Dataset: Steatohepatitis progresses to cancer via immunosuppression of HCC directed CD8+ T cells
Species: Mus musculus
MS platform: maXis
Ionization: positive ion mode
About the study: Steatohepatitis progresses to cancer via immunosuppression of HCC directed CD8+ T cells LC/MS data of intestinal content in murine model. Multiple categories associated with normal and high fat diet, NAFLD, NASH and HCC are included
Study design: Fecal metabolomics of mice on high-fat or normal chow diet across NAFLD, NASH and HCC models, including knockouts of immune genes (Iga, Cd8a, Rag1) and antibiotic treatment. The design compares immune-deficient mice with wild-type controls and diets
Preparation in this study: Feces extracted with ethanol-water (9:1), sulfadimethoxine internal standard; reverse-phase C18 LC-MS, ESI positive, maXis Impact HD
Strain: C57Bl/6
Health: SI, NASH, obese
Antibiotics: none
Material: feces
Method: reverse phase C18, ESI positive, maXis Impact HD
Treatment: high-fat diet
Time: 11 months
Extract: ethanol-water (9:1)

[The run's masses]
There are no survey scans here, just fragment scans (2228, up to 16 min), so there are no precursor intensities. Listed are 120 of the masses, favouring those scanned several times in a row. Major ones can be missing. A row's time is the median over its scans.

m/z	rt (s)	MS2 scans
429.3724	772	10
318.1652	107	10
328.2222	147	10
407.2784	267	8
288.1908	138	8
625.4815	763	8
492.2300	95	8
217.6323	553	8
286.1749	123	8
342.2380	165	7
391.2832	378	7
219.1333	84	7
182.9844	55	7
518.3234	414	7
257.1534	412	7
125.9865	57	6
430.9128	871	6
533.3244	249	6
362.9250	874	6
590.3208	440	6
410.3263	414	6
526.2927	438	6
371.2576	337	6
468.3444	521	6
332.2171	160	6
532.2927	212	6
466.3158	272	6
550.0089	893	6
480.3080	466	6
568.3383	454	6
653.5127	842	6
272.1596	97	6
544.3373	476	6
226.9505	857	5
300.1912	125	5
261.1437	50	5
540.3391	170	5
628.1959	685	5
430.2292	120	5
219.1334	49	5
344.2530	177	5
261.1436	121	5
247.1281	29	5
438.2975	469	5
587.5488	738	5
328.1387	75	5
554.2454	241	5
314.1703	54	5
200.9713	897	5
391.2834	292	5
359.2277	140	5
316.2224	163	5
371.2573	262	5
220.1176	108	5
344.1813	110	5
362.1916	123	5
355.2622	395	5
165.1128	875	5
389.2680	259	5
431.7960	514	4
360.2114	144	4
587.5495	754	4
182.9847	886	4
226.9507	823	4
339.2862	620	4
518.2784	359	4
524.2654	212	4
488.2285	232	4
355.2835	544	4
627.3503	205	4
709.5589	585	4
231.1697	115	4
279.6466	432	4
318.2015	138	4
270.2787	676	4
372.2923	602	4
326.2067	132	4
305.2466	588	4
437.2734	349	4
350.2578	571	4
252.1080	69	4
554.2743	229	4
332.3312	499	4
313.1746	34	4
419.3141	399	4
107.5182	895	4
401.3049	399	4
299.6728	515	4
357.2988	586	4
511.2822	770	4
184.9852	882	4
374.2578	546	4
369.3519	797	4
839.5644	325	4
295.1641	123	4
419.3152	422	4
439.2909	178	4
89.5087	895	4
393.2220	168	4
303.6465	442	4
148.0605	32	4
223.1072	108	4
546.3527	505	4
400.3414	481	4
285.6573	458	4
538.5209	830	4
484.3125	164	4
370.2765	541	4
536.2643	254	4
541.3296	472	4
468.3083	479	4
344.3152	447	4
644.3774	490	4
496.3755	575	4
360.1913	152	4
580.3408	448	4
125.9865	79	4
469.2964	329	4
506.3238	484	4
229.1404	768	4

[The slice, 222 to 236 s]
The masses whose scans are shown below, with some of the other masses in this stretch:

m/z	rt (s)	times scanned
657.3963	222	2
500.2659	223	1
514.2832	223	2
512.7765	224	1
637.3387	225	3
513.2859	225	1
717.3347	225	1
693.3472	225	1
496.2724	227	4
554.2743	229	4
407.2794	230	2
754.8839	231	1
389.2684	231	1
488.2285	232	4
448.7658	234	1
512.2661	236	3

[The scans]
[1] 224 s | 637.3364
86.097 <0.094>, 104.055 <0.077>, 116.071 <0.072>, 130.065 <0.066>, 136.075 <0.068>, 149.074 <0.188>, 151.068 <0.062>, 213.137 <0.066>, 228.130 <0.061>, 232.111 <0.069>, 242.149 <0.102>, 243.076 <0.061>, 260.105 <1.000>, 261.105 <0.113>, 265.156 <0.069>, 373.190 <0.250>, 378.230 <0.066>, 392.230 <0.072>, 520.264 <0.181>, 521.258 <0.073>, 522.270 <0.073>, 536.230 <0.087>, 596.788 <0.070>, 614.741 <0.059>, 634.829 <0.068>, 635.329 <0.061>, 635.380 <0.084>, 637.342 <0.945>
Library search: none. No formula scored well. By mass alone: 130.065 C9H8N+, 116.071 C5H10NO2+.

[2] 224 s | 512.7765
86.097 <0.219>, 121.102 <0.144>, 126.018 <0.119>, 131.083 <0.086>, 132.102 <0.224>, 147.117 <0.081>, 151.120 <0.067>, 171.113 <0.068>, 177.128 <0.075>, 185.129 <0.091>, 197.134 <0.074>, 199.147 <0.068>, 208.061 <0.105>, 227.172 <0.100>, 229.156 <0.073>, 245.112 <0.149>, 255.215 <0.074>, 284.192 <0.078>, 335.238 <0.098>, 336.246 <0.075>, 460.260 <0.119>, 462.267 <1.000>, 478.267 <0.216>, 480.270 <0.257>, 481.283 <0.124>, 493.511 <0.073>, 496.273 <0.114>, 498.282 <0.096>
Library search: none. No formula scored well. By mass alone: 147.117 C11H15+, 132.102 C6H14NO2+, 86.097 C5H12N+. Often a marker: 86.097 (leucine or isoleucine immonium); isomers are possible.

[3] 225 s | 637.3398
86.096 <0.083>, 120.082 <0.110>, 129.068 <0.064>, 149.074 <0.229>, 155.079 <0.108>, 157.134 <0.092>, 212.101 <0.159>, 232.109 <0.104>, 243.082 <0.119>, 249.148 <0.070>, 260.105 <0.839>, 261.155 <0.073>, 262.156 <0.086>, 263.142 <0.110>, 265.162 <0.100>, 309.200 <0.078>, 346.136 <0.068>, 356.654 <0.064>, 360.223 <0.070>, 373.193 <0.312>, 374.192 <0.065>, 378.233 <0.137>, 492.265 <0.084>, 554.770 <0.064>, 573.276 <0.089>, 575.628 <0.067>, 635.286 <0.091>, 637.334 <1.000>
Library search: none. No formula scored well. By mass alone: 157.134 C8H17N2O+, 86.096 C5H12N+.

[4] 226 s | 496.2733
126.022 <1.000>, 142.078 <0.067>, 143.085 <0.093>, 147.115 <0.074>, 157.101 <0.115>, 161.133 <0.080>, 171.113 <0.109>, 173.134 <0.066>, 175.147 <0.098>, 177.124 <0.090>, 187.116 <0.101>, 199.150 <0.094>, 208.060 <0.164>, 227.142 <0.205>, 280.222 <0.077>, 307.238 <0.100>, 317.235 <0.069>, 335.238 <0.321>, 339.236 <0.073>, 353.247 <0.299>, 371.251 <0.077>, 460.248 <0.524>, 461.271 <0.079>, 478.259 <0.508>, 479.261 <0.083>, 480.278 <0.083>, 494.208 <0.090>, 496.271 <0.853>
Composition C26H42NO6S+; not identified further. A better scan would help confirm this.
Chance of each structure for C26H43NO7S [M+H-H2O]+:
- 7-oxo-taurodeoxycholate, CC(CCC(=O)NCCS(=O)(=O)O)C1CCC2C3C(=O)CC4CC(O)CCC4(C)C3CC(O)C12C (0.13)
- not listed (0.87)
Peaks:
- 126.022 C2H8NO3S+
- 143.085 C11H11+
- 157.101 C12H13+
- 161.133 C12H17+
- 187.116 C10H19OS+
- 208.060 C10H10NO4+
- 335.238 C24H31O+
- 339.236 C20H35O2S+
- 353.247 C24H33O2+
- 496.271 C26H42NO6S+ precursor

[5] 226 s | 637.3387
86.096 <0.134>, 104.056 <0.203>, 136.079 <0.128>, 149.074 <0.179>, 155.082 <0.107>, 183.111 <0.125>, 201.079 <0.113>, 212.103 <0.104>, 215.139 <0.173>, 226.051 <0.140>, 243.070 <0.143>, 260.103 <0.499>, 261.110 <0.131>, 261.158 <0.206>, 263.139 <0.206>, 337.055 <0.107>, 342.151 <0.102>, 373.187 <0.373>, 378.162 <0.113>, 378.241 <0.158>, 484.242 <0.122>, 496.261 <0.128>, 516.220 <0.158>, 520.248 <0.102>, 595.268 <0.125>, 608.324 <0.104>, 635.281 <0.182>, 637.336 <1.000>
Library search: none. No formula scored well. By mass alone: 155.082 C7H11N2O2+, 86.096 C5H12N+. Often a marker: 86.096 (leucine or isoleucine immonium); isomers are possible.

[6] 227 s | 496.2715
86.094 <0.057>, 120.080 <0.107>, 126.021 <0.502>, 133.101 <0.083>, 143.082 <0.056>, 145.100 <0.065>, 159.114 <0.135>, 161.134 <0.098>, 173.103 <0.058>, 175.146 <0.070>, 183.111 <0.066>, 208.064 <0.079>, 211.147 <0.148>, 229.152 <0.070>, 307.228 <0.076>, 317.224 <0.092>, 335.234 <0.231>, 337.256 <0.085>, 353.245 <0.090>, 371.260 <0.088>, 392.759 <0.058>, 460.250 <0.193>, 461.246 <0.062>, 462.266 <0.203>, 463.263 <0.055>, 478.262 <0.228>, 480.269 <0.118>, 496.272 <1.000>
Composition C26H42NO6S+; not identified further.

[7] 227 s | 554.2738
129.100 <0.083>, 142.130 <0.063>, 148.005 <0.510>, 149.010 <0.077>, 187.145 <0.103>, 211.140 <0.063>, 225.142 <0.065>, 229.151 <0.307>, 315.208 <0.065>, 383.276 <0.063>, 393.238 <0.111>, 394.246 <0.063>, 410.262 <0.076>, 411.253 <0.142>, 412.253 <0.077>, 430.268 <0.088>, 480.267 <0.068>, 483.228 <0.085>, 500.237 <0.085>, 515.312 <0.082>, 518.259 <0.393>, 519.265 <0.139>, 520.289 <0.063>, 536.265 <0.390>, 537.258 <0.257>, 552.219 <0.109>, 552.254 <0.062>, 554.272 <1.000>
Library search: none. No formula scored well. Losses from the precursor: H2O to 536.265, H2S to 520.289.

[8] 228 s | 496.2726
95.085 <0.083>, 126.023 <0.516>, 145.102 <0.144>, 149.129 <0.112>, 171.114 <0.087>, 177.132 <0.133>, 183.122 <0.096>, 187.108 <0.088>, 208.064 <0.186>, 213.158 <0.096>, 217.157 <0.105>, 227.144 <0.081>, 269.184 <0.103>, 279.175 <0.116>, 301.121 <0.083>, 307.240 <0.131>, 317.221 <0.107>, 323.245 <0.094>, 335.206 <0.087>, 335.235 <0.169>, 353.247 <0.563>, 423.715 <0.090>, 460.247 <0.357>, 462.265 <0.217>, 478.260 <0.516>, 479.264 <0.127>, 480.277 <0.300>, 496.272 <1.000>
C26H42NO6S+; most likely C26H41NO6S as [M+H]+. No structure assigned.

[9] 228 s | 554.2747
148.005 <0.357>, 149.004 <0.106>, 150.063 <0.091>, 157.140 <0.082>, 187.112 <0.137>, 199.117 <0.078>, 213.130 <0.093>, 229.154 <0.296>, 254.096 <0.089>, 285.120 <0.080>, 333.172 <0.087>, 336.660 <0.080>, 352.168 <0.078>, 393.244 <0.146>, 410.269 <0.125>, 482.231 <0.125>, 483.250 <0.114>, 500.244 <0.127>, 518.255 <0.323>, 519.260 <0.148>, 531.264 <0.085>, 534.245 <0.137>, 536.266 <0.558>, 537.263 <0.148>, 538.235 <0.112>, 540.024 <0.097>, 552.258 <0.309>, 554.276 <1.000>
C26H45NNaO8S+; most likely C26H45NO8S as [M+Na]+. No structure assigned.
Peaks:
- 148.005 C2H7NNaO3S+
- 149.004 C6H6NaOS+
- 187.112 C13H15O+
- 213.130 C12H21OS+
- 254.096 C19H12N+
- 333.172 C14H30NaO5S+
- 393.244 C21H38NaO3S+
- 482.231 C23H39NaO7S+•
- 536.266 C26H43NNaO7S+
- 554.276 C26H45NNaO8S+ precursor

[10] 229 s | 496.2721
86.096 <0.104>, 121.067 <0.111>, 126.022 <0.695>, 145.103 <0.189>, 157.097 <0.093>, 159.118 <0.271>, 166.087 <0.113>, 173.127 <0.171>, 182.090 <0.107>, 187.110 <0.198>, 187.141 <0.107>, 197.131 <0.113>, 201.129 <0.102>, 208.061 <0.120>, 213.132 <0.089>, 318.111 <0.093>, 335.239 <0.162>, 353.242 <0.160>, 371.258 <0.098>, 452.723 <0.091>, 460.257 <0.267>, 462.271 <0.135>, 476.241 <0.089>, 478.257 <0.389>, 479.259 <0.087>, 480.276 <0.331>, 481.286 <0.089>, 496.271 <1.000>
Composition C26H42NO6S+; not identified further.

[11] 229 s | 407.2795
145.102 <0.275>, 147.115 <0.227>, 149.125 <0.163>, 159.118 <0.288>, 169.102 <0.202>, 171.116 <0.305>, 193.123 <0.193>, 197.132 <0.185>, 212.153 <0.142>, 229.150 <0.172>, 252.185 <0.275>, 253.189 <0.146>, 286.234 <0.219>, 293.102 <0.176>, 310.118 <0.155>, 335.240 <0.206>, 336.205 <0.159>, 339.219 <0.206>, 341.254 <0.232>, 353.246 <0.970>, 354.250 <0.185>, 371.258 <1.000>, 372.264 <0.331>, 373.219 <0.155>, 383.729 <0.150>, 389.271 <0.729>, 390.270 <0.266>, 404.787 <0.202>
C24H39O5+; most likely C24H38O5 as [M+H]+. No structure assigned.

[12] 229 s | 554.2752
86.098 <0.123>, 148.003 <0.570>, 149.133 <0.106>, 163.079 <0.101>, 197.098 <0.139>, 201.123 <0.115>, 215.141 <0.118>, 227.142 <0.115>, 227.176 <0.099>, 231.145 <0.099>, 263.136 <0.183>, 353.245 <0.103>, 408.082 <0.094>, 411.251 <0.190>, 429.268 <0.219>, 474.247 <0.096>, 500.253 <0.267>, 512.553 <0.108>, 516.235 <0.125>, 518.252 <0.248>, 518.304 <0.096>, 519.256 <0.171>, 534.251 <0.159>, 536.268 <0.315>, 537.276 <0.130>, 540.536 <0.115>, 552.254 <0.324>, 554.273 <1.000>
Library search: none. No formula scored well. Losses from the precursor: H2O to 536.268. By mass alone: 149.133 C11H17+.

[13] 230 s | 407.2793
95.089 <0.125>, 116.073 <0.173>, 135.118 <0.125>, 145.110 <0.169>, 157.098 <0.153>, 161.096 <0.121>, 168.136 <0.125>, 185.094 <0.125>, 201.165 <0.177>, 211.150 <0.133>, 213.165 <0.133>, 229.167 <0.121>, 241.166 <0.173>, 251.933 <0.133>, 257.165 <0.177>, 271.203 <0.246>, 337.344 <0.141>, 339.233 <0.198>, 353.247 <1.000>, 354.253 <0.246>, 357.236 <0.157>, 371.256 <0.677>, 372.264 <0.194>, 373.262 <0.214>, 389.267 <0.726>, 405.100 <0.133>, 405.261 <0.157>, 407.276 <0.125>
C24H39O5+; most likely C24H38O5 as [M+H]+. No structure assigned.

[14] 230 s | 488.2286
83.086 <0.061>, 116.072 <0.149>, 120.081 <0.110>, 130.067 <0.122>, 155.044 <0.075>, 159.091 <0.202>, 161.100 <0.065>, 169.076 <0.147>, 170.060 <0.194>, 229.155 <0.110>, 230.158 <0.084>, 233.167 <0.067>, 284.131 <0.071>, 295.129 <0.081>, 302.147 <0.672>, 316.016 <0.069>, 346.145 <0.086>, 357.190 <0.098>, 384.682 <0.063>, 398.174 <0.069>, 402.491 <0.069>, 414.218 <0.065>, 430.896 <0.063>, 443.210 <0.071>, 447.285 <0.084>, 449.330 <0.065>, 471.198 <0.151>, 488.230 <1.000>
C27H30N5O4+; most likely C27H29N5O4 as [M+H]+. No structure assigned.

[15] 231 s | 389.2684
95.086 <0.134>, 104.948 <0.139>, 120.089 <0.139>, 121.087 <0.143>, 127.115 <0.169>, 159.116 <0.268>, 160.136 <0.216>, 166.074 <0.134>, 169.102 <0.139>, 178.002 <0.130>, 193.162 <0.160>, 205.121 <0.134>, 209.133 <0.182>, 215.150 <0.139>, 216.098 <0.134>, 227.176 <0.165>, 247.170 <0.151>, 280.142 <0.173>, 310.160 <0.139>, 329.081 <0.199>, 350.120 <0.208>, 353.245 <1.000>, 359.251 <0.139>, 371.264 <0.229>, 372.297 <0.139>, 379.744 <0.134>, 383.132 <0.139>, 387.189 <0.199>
Ion formula probably C24H37O4+. Much of the strong signal is not assigned to this ion.

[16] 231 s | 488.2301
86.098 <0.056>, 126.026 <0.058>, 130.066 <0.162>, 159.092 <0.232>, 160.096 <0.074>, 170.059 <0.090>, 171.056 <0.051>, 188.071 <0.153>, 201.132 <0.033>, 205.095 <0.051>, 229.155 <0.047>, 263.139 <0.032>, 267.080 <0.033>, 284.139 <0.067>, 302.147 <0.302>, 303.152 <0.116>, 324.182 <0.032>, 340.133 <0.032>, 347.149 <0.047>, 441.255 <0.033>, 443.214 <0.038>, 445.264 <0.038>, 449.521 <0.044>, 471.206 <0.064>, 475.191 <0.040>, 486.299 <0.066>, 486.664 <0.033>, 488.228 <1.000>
Ion formula probably C27H30N5O4+. A better scan would help confirm this.

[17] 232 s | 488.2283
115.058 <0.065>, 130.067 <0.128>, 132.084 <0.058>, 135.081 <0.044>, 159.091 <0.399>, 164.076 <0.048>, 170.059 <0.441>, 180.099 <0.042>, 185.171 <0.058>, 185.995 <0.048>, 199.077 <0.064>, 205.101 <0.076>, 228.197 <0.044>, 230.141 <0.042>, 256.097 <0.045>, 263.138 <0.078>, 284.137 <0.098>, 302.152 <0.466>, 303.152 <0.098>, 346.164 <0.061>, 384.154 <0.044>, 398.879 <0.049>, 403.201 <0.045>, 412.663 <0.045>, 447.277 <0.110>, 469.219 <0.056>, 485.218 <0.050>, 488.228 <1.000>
C27H30N5O4+; most likely C27H29N5O4 as [M+H]+. No structure assigned.
Chance of each structure for C27H29N5O4 [M+H]+:
- NC(Cc1c[nH]c2ccccc12)C(=O)N1CCCC1C(=O)NC(Cc1c[nH]c2ccccc12)C(=O)O (0.31)
- NC(Cc1c[nH]c2ccccc12)C(=O)NC(Cc1c[nH]c2ccccc12)C(=O)N1CCCC1C(=O)O (0.13)
- O=C(O)C(Cc1c[nH]c2ccccc12)NC(=O)C(Cc1c[nH]c2ccccc12)NC(=O)C1CCCN1 (0.03)
- not listed (0.53)
Peaks:
- 135.081 C9H11O+
- 180.099 C5H14N3O4+
- 205.101 C16H13+
- 230.141 C12H16N5+
- 256.097 C15H14NO3+
- 263.138 C12H17N5O2+•
- 284.137 C11H18N5O4+
- 346.164 C17H22N4O4+•
- 403.201 C25H27N2O3+
- 488.228 C27H30N5O4+ precursor

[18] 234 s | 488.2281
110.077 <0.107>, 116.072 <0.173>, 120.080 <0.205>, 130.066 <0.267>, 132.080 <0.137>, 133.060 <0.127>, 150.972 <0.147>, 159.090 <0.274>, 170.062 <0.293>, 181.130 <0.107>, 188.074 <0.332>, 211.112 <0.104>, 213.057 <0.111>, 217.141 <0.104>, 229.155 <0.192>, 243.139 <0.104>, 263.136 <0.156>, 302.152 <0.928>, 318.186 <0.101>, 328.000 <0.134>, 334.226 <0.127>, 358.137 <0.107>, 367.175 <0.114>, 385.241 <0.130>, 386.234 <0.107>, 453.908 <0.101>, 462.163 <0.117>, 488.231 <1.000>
Ion formula probably C27H30N5O4+.

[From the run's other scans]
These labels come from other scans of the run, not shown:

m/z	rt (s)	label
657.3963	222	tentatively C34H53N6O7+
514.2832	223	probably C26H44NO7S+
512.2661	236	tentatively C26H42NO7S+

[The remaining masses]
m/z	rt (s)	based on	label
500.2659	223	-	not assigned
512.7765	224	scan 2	not assigned
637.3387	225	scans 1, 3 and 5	not assigned
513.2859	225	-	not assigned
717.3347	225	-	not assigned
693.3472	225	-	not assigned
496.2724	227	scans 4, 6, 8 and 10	probably C26H41NO6S [M+H]+
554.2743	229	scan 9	probably C26H45NO8S [M+Na]+
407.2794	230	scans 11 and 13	probably C24H38O5 [M+H]+
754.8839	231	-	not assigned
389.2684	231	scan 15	tentatively C24H37O4+ (the spectrum may be mixed)
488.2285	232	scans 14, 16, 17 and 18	probably C27H29N5O4 [M+H]+
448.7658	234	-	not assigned